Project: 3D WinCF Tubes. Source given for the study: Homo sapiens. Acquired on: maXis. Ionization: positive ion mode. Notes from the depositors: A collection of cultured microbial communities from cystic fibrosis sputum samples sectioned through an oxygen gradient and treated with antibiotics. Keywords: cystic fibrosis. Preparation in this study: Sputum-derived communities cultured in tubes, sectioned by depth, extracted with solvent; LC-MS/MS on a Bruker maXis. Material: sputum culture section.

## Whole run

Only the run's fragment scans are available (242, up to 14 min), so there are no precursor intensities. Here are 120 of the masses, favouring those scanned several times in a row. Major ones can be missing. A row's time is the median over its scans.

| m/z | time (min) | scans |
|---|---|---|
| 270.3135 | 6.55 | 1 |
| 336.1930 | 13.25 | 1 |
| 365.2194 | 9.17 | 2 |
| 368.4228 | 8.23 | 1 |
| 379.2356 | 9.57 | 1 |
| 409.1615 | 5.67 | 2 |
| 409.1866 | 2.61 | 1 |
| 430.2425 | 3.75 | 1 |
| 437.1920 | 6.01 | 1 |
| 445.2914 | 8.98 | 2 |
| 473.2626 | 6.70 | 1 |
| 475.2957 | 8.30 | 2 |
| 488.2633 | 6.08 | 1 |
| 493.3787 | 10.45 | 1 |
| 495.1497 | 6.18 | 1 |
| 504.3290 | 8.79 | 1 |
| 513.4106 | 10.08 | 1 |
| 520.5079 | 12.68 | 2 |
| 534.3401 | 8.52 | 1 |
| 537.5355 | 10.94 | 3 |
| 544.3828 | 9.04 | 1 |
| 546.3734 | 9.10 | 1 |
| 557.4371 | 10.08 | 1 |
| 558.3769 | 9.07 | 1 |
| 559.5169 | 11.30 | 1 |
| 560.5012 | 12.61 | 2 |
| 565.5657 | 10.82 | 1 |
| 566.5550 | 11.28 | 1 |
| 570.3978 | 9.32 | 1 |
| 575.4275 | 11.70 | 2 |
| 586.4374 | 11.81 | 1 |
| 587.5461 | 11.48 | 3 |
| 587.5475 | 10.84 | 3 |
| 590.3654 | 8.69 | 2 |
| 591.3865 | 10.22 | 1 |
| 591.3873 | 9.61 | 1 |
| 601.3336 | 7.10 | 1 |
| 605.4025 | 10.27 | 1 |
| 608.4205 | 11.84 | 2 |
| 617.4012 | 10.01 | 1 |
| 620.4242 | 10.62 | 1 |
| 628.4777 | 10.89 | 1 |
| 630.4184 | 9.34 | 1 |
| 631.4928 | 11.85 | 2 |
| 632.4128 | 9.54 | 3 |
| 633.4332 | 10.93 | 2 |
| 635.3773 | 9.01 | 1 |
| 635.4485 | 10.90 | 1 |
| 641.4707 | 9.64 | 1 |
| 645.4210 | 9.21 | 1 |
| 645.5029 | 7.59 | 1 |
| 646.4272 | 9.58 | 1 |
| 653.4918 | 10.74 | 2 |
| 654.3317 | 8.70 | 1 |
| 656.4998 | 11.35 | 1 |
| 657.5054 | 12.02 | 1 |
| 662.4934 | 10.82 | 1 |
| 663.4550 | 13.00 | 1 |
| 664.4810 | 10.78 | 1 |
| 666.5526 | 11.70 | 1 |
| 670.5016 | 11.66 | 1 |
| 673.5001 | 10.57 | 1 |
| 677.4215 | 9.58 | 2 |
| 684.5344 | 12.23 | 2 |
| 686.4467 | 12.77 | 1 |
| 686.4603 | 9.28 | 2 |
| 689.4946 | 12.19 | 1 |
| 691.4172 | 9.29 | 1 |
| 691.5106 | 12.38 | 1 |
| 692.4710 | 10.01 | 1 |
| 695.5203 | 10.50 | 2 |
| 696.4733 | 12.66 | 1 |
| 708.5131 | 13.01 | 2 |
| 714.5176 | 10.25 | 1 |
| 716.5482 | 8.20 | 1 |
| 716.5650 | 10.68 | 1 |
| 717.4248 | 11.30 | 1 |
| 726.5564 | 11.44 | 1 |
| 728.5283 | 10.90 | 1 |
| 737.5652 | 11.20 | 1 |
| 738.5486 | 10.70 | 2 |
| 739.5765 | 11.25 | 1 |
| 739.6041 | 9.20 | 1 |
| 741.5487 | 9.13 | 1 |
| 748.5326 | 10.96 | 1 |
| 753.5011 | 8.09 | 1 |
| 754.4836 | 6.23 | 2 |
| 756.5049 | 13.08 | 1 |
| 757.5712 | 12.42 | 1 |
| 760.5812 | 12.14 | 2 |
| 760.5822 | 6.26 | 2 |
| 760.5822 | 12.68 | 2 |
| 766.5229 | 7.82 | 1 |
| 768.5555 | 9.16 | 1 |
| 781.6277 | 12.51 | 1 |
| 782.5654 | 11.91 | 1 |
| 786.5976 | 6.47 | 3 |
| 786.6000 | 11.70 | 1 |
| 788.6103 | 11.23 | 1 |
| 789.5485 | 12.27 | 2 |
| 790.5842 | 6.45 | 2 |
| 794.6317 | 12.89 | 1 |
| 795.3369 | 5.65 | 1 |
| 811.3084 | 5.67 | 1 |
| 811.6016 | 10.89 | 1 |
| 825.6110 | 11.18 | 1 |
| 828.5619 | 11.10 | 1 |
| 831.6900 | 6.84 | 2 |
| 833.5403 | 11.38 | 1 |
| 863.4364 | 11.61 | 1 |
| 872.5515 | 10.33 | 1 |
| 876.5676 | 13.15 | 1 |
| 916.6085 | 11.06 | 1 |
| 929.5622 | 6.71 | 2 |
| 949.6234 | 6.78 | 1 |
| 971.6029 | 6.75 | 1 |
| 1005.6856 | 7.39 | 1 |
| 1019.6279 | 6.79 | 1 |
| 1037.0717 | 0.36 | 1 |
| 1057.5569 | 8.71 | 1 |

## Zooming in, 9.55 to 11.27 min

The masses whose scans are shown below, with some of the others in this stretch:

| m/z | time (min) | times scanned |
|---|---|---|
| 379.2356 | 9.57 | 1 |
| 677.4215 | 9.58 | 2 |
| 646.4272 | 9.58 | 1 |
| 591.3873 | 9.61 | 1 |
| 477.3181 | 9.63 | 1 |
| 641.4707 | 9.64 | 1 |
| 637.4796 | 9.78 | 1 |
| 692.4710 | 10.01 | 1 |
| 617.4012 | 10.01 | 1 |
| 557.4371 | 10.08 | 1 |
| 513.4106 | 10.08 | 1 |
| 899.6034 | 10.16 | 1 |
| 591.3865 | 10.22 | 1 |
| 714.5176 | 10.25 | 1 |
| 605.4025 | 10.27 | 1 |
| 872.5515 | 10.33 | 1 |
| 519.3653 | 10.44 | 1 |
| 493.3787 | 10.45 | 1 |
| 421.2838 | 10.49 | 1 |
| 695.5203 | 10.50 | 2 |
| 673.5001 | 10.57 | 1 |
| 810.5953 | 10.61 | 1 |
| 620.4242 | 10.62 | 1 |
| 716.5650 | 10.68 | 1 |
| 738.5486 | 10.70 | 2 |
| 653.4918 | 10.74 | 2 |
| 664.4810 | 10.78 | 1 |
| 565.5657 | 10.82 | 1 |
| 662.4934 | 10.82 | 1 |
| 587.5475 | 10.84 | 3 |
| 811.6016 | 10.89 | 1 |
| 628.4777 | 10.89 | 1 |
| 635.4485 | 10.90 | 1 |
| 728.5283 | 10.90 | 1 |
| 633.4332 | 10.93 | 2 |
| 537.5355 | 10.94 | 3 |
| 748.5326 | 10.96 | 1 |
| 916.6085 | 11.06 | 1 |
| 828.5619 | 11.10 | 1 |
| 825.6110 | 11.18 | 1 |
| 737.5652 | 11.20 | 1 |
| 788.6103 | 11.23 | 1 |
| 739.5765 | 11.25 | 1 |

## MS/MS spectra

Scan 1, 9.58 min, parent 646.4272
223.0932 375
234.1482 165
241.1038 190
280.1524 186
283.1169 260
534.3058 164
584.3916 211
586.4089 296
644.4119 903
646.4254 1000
Formula candidates: C35H61NNaO8+ 0.09. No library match.

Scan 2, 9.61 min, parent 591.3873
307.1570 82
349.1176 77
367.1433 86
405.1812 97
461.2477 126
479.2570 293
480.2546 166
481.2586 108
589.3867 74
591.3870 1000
Ion formula probably C34H55O8+. This scan alone may not settle the call.

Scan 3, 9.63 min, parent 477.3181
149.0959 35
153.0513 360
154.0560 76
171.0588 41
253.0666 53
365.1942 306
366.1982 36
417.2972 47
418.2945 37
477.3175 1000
Likely formula C26H46O6 ([M+Na]+, ion C26H46NaO6+). This scan alone may not settle the call.
Annotated peaks: 477.3175 = precursor; 417.2972 = C24H42NaO4+; 365.1942 = C18H30NaO6+; 253.0666 = C10H14NaO6+; 153.0513 = C6H10NaO3+; 149.0959 = C10H13O+

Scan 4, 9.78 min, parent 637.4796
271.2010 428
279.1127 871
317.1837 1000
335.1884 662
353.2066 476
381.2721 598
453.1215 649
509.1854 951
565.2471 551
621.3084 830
Ion formula probably C36H65N2O7+. This ion alone may not settle the call.
Annotated peaks: 381.2721 = C21H37N2O4+; 353.2066 = C18H29N2O5+; 317.1837 = C18H25N2O3+; 279.1127 = C17H15N2O2+; 271.2010 = C14H27N2O3+

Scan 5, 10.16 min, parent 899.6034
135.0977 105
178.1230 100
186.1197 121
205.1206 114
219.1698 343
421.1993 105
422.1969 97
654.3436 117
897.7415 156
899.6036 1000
No confident formula. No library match.

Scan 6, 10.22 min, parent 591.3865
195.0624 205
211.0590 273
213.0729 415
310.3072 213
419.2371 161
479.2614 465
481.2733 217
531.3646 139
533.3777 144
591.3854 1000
Mass differences fit C2H4O2 to 531.3646. No confident formula. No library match.

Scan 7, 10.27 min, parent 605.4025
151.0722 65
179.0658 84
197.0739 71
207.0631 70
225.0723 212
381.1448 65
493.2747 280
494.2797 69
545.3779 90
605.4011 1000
Ion formula probably C33H58NaO8+.
Annotated peaks: 605.4011 = precursor; 545.3779 = C31H54NaO6+; 493.2747 = C25H42NaO8+; 225.0723 = C9H14NaO5+; 179.0658 = C8H12NaO3+; 151.0722 = C7H12NaO2+

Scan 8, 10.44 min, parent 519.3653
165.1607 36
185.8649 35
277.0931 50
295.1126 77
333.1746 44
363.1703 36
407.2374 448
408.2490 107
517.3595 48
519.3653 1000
Likely formula C29H52O6 ([M+Na]+, ion C29H52NaO6+). This scan alone may not settle the call.
Annotated peaks: 407.2374 = C21H36NaO6+; 295.1126 = C13H20NaO6+

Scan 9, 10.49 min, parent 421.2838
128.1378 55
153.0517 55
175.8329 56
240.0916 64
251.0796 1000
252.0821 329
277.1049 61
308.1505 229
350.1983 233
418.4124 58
Likely formula C27H36N2O2 ([M+H]+, ion C27H37N2O2+). Class: Anthracenes.
Annotated peaks: 251.0796 = C15H11N2O2+
Ranked candidates for C27H36N2O2 [M+H]+: 0.43 1-(2-ethylhexylamino)-4-(pentylamino)anthracene-9,10-dione, CCCCCNc1ccc(NCC(CC)CCCC)c2c1C(=O)c1ccccc1C2=O; 0.18 CCCCC(CC)CNc1ccc(NCCC(C)C)c2c1C(=O)c1ccccc1C2=O; 0.39 not listed

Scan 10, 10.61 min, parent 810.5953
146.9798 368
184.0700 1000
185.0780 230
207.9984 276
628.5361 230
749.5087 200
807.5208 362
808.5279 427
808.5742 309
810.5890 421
Ion formula probably C46H85NO8P+.

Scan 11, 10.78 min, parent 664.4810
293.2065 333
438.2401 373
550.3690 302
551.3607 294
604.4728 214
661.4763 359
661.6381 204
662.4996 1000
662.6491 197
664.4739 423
No confident formula. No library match.

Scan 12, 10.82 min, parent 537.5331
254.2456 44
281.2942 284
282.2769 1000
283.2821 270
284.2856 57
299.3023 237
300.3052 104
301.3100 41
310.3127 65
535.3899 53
[M+H]+ of C34H68N2O2; a weak lead is N-[2-(hexadecanoylamino)ethyl]hexadecanamide, CCCCCCCCCCCCCCCC(=O)NCCNC(=O)CCCCCCCCCCCCCCC or something close to it. Class: Fatty Acyls.
Annotated peaks: 299.3023 = C18H39N2O+; 282.2769 = C18H36NO+; 281.2942 = C18H37N2+; 254.2456 = C16H32NO+

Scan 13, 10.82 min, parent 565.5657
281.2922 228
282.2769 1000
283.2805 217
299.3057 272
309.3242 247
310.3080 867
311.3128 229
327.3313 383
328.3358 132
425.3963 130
Ion formula probably C36H73N2O2+.
Annotated peaks: 310.3080 = C20H40NO+; 309.3242 = C20H41N2+; 299.3057 = C18H39N2O+; 282.2769 = C18H36NO+; 281.2922 = C18H37N2+
Ranked candidates for C36H72N2O2 [M+H]+: 0.38 N-[2-(hexadecanoylamino)ethyl]octadecanamide, CCCCCCCCCCCCCCCCCC(=O)NCCNC(=O)CCCCCCCCCCCCCCC; 0.05 N-[4-(hexadecanoylamino)butyl]hexadecanamide, CCCCCCCCCCCCCCCC(=O)NCCCCNC(=O)CCCCCCCCCCCCCCC; 0.57 not listed

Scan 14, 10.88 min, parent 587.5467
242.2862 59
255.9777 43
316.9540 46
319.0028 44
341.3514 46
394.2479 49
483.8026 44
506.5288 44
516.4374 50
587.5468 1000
Composition C36H72N2NaO2+; not identified further. This ion alone may not settle the call.

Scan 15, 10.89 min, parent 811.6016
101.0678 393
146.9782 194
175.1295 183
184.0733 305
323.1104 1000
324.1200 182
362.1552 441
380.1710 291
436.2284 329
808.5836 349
Ion formula probably C45H84N2O8P+. This scan alone may not settle the call.

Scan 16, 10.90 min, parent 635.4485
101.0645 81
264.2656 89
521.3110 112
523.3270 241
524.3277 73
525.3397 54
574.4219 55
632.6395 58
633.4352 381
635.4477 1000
Ion formula probably C35H64NaO8+. This ion alone may not settle the call.

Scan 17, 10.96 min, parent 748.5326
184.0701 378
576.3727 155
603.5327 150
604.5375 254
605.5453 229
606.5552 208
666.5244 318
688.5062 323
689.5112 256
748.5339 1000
Mass differences fit C2H4O2 to 688.5062. No confident formula. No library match.

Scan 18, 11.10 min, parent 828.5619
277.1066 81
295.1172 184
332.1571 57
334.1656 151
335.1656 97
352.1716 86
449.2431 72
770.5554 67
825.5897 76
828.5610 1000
No confident formula. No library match.

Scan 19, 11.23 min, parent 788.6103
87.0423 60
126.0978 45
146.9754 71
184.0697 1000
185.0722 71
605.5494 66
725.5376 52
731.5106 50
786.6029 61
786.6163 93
Ion formula probably C44H87NO8P+.

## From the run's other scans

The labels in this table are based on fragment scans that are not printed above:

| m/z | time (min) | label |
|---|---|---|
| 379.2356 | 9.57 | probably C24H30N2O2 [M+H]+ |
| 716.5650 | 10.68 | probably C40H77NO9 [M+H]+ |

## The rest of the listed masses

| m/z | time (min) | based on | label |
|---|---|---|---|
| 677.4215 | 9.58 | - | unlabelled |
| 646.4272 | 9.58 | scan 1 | unlabelled |
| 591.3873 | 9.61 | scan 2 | tentatively C34H55O8+ |
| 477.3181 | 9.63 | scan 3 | probably C26H46O6 [M+Na]+ |
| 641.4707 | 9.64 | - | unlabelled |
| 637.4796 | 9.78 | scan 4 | tentatively C36H65N2O7+ |
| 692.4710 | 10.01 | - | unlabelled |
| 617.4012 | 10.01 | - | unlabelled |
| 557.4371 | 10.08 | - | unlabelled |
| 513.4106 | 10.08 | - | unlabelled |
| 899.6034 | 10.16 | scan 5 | unlabelled |
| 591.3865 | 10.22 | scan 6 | unlabelled |
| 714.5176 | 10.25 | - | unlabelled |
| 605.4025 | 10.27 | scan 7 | tentatively C33H58NaO8+ |
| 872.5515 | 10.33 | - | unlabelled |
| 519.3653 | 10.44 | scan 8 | probably C29H52O6 [M+Na]+ |
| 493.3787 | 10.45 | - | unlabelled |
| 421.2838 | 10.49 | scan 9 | probably C27H36N2O2 [M+H]+ |
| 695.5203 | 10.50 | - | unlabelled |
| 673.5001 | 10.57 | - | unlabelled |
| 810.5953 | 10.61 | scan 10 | tentatively C46H85NO8P+ |
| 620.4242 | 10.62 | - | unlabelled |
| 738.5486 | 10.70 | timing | probably [M+Na]+ of the molecule that gives 716.5650 (C40H77NO9) |
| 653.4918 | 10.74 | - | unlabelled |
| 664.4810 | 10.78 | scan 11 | unlabelled |
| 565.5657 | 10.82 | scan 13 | tentatively C36H73N2O2+ |
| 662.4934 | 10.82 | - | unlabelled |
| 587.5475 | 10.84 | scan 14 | probably C36H72N2NaO2+ |
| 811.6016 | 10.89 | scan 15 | tentatively C45H84N2O8P+ |
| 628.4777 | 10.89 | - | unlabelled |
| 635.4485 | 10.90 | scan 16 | tentatively C35H64NaO8+ |
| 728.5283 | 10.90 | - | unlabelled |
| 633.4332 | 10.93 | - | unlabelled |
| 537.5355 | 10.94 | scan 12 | tentatively N-[2-(hexadecanoylamino)ethyl]hexadecanamide or an isomer, C34H68N2O2 [M+H]+, usually a lab contaminant |
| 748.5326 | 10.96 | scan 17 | unlabelled |
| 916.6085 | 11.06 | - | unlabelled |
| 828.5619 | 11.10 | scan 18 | unlabelled |
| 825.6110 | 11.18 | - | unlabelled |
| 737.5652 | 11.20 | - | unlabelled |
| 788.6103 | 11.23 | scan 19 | tentatively C44H87NO8P+ |
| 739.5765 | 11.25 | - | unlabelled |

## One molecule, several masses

- At 10.68 min, 2 masses probably come from one molecule, C40H77NO9: 716.5650 [M+H]+ and 738.5486 [M+Na]+.